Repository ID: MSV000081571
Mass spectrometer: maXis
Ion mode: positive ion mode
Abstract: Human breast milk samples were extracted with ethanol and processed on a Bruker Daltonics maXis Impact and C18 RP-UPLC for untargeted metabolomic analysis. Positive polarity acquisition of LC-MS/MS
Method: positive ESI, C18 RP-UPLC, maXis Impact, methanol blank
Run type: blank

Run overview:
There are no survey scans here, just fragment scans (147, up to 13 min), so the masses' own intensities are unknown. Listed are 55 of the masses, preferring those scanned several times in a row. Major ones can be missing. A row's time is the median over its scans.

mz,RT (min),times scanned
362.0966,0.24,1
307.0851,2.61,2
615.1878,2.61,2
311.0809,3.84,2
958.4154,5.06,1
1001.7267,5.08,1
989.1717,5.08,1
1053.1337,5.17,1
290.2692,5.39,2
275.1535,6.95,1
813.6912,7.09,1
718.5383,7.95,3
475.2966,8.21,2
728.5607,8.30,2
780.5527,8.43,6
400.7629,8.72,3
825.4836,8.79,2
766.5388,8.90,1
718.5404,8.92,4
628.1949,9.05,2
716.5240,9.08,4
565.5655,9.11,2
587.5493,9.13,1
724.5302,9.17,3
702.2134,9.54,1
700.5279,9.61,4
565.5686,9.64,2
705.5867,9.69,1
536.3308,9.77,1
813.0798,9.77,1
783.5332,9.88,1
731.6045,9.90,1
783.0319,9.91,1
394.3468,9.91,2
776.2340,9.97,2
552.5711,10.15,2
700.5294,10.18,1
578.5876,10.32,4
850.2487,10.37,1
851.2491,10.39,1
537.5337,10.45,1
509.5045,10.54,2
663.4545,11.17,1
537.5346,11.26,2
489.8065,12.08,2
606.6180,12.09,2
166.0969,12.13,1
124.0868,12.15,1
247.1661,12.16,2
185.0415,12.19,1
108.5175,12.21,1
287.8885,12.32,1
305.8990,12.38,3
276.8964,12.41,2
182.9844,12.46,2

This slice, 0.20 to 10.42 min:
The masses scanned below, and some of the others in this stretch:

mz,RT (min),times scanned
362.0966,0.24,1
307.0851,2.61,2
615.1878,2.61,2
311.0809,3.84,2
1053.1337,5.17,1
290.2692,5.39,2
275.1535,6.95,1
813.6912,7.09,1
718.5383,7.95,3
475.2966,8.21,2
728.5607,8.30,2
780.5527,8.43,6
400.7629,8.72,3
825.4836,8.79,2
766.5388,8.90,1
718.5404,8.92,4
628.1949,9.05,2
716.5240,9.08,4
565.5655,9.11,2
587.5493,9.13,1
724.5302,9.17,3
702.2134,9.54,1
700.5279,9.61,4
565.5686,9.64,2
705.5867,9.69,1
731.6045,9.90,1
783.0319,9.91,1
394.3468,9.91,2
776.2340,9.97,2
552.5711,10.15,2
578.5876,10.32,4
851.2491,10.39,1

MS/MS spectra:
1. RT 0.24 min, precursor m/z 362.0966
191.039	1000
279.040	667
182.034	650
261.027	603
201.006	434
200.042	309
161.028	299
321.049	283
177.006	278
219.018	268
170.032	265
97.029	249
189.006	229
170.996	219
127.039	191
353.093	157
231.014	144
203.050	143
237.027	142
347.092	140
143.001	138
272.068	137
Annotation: Precursor loses C6H12O6 to 182.034. Small ions: 127.039 C6H7O3+, 97.029 C5H5O2+. No formula scored well. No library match.

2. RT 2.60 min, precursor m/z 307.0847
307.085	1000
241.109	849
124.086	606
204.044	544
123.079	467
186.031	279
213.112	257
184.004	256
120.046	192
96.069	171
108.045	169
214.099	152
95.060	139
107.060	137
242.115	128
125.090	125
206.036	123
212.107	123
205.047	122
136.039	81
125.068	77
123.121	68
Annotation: Tentatively Cc1cc(C)nc(NS(=O)(=O)c2ccc(NC=O)cc2)n1 (C13H14N4O3S, [M+H]+). (p = 0.68).
Peaks: 307.085 C13H15N4O3S+ (precursor); 241.109 C13H13N4O+; 214.099 C12H12N3O+; 213.112 C12H13N4+; 212.107 C12H12N4+•; 204.044 C6H10N3O3S+; 186.031 C11H6O3+•; 184.004 C5H4N4O2S+•; 136.039 C7H6NO2+; 123.079 C6H9N3+•; 108.045 C6H6NO+; 107.060 C6H7N2+; 95.060 C5H7N2+
Ranked candidates for C13H14N4O3S [M+H]+: Cc1cc(C)nc(NS(=O)(=O)c2ccc(NC=O)cc2)n1: 0.68; none of these: 0.32

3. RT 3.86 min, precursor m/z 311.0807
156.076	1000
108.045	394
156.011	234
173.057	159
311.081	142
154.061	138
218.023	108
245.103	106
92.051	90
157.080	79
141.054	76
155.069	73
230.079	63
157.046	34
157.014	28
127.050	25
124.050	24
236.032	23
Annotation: Likely Sulfadimethoxine, COc1cc(NS(=O)(=O)c2ccc(N)cc2)nc(OC)n1 (C12H14N4O4S, [M+H]+). (p = 0.78). Likely class: Benzene and substituted derivatives.
Peaks: 311.081 C12H15N4O4S+ (precursor); 245.103 C12H13N4O2+; 218.023 C6H8N3O4S+ from *S(=O)(=O)Nc1cc(OC)nc(OC)n1; 173.057 C9H7N3O+•; 156.076 C6H10N3O2+ from *Nc1cc(OC)nc(OC)n1; 156.011 C6H6NO2S+ from *S(=O)(=O)c1ccc(N)cc1; 154.061 C6H8N3O2+ from *Nc1cc(OC)nc(OC)n1; 141.054 C7H9O3+; 108.045 C6H6NO+
Ranked candidates for C12H14N4O4S [M+H]+: Sulfadimethoxine, COc1cc(NS(=O)(=O)c2ccc(N)cc2)nc(OC)n1: 0.78; sulphamoprine, COc1cc(OC)nc(NS(=O)(=O)c2ccc(N)cc2)n1: 0.09; Sulfadoxine, COc1ncnc(NS(=O)(=O)c2ccc(N)cc2)c1OC: 0.05; none of these: 0.08

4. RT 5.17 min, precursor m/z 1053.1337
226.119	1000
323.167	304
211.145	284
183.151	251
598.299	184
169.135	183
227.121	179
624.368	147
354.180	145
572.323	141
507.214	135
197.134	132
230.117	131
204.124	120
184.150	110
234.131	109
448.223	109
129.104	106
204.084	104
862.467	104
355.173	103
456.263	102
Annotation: No formula scored well. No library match.

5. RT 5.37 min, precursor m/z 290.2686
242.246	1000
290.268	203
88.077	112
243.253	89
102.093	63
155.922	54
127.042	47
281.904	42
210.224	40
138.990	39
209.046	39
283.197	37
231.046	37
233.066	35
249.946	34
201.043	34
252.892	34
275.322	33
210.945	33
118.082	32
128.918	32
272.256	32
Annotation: Best ion formula, uncertain: C16H36NO3+. This scan alone may not settle the call.

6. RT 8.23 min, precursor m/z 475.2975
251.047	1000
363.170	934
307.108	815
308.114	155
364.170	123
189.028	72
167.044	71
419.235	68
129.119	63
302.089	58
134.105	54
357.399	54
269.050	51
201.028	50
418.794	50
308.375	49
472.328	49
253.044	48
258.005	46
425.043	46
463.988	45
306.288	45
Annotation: C28H44O4P+; most likely C28H43O4P as [M+H]+. No structure assigned. (p = 0.87).
Peaks: 419.235 C24H36O4P+; 363.170 C20H28O4P+; 307.108 C16H20O4P+; 251.047 C12H12O4P+

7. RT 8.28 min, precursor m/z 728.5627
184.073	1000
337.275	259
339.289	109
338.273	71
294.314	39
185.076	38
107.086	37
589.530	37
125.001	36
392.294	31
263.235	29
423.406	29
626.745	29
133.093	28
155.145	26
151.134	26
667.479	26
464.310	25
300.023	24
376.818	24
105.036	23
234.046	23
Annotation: Best ion formula, uncertain: C41H79NO7P+. This scan alone may not settle the call. (p = 0.84).
Peaks: 339.289 C21H39O3+; 337.275 C21H37O3+

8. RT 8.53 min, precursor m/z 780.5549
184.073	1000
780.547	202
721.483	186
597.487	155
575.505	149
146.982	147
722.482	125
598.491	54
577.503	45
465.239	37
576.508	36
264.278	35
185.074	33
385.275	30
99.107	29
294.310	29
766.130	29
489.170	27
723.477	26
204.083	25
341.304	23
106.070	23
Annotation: Best ion formula, uncertain: C42H80NNaO8P+. (p = 0.62). Likely class: Glycerophospholipids.
Peaks: 780.547 C42H80NNaO8P+ (precursor); 575.505 C37H67O4+; 146.982 C2H5NaO4P+

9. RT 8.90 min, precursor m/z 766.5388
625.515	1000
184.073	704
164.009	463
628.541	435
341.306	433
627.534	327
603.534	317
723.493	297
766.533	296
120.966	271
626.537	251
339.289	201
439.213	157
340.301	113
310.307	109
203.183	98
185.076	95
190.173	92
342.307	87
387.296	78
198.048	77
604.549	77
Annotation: Best ion formula, uncertain: C43H77NO8P+. (p = 0.76).
Peaks: 766.533 C43H77NO8P+ (precursor); 723.493 C41H72O8P+; 627.534 C41H71O4+; 603.534 C39H71O4+; 439.213 C22H34NO6P+•; 341.306 C21H41O3+; 340.301 C24H38N+; 339.289 C21H39O3+

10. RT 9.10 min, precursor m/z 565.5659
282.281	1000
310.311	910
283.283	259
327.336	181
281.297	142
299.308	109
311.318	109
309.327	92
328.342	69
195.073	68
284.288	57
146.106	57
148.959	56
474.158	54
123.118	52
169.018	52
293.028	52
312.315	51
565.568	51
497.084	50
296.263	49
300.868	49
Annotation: [M+H]+ of C36H72N2O2; probably N-[2-(hexadecanoylamino)ethyl]octadecanamide, CCCCCCCCCCCCCCCCCC(=O)NCCNC(=O)CCCCCCCCCCCCCCC or a near isomer. (p = 0.72).
Peaks: 565.568 C36H73N2O2+ (precursor); 327.336 C20H43N2O+; 310.311 C20H40NO+; 309.327 C20H41N2+; 282.281 C18H36NO+; 123.118 C9H15+

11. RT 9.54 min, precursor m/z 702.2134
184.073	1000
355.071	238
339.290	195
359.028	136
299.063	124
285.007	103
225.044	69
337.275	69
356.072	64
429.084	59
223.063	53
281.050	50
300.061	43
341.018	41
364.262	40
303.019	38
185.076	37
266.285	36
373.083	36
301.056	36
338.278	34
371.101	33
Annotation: Likely siloxane background ion. (p = 0.95)

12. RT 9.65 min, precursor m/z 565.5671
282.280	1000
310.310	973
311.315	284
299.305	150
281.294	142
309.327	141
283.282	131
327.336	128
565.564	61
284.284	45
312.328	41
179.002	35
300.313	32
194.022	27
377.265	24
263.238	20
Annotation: [M+H]+ of C36H72N2O2; probably N-[2-(hexadecanoylamino)ethyl]octadecanamide, CCCCCCCCCCCCCCCCCC(=O)NCCNC(=O)CCCCCCCCCCCCCCC or a near isomer. (p = 0.73).
Peaks: 565.564 C36H73N2O2+ (precursor); 327.336 C20H43N2O+; 310.310 C20H40NO+; 309.327 C20H41N2+; 299.305 C18H39N2O+; 282.280 C18H36NO+; 281.294 C18H37N2+

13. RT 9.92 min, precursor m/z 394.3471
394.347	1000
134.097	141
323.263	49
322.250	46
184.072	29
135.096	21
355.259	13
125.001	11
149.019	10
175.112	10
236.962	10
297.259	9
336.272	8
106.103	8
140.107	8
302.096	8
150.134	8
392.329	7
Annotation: Composition C28H44N+; not identified further. This scan alone may not settle the call.

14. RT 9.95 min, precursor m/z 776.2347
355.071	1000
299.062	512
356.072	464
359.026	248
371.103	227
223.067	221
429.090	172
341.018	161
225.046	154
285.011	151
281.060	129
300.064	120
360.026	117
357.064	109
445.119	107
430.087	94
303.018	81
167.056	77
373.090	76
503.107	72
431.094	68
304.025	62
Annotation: Likely siloxane background ion. (p = 0.95)

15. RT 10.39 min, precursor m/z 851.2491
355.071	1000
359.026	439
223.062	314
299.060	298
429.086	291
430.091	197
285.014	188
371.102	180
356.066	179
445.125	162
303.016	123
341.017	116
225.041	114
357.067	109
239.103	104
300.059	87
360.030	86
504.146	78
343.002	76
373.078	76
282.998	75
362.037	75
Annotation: Likely siloxane background ion. (p = 0.95)

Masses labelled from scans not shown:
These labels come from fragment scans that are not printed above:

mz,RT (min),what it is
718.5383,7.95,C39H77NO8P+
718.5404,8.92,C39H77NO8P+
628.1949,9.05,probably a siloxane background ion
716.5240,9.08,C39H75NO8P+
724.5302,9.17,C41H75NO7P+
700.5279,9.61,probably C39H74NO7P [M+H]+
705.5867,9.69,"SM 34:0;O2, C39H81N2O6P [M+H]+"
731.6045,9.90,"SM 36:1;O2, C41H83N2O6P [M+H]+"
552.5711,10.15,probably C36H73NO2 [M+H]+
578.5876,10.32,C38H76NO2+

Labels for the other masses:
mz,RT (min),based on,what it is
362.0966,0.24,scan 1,unassigned
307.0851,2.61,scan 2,"tentatively Cc1cc(C)nc(NS(=O)(=O)c2ccc(NC=O)cc2)n1, C13H14N4O3S [M+H]+"
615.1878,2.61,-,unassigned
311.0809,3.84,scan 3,"likely Sulfadimethoxine, C12H14N4O4S [M+H]+, often an added standard"
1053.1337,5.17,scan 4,unassigned
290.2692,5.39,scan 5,tentatively C16H36NO3+
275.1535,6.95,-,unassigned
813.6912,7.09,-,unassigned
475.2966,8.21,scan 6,probably C28H43O4P [M+H]+
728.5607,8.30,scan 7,tentatively C41H79NO7P+
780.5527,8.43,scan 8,tentatively C42H80NNaO8P+
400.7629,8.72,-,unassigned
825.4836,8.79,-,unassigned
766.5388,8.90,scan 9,tentatively C43H77NO8P+
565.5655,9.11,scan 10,"likely N-[2-(hexadecanoylamino)ethyl]octadecanamide or an isomer, C36H72N2O2 [M+H]+, usually a lab contaminant"
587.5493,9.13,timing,"probably [M+Na]+ of the molecule that gives 565.5655 (likely N-[2-(hexadecanoylamino)ethyl]octadecanamide or an isomer), usually a lab contaminant"
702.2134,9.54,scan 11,probably a siloxane background ion
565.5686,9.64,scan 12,"likely N-[2-(hexadecanoylamino)ethyl]octadecanamide or an isomer, C36H72N2O2 [M+H]+, usually a lab contaminant"
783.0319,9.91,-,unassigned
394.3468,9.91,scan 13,probably C28H44N+
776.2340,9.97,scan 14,probably a siloxane background ion
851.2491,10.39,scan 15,probably a siloxane background ion

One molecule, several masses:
- At 9.11 min, 2 masses probably come from one molecule, likely N-[2-(hexadecanoylamino)ethyl]octadecanamide or an isomer (C36H72N2O2), usually a lab contaminant: 565.5655 [M+H]+ and 587.5493 [M+Na]+.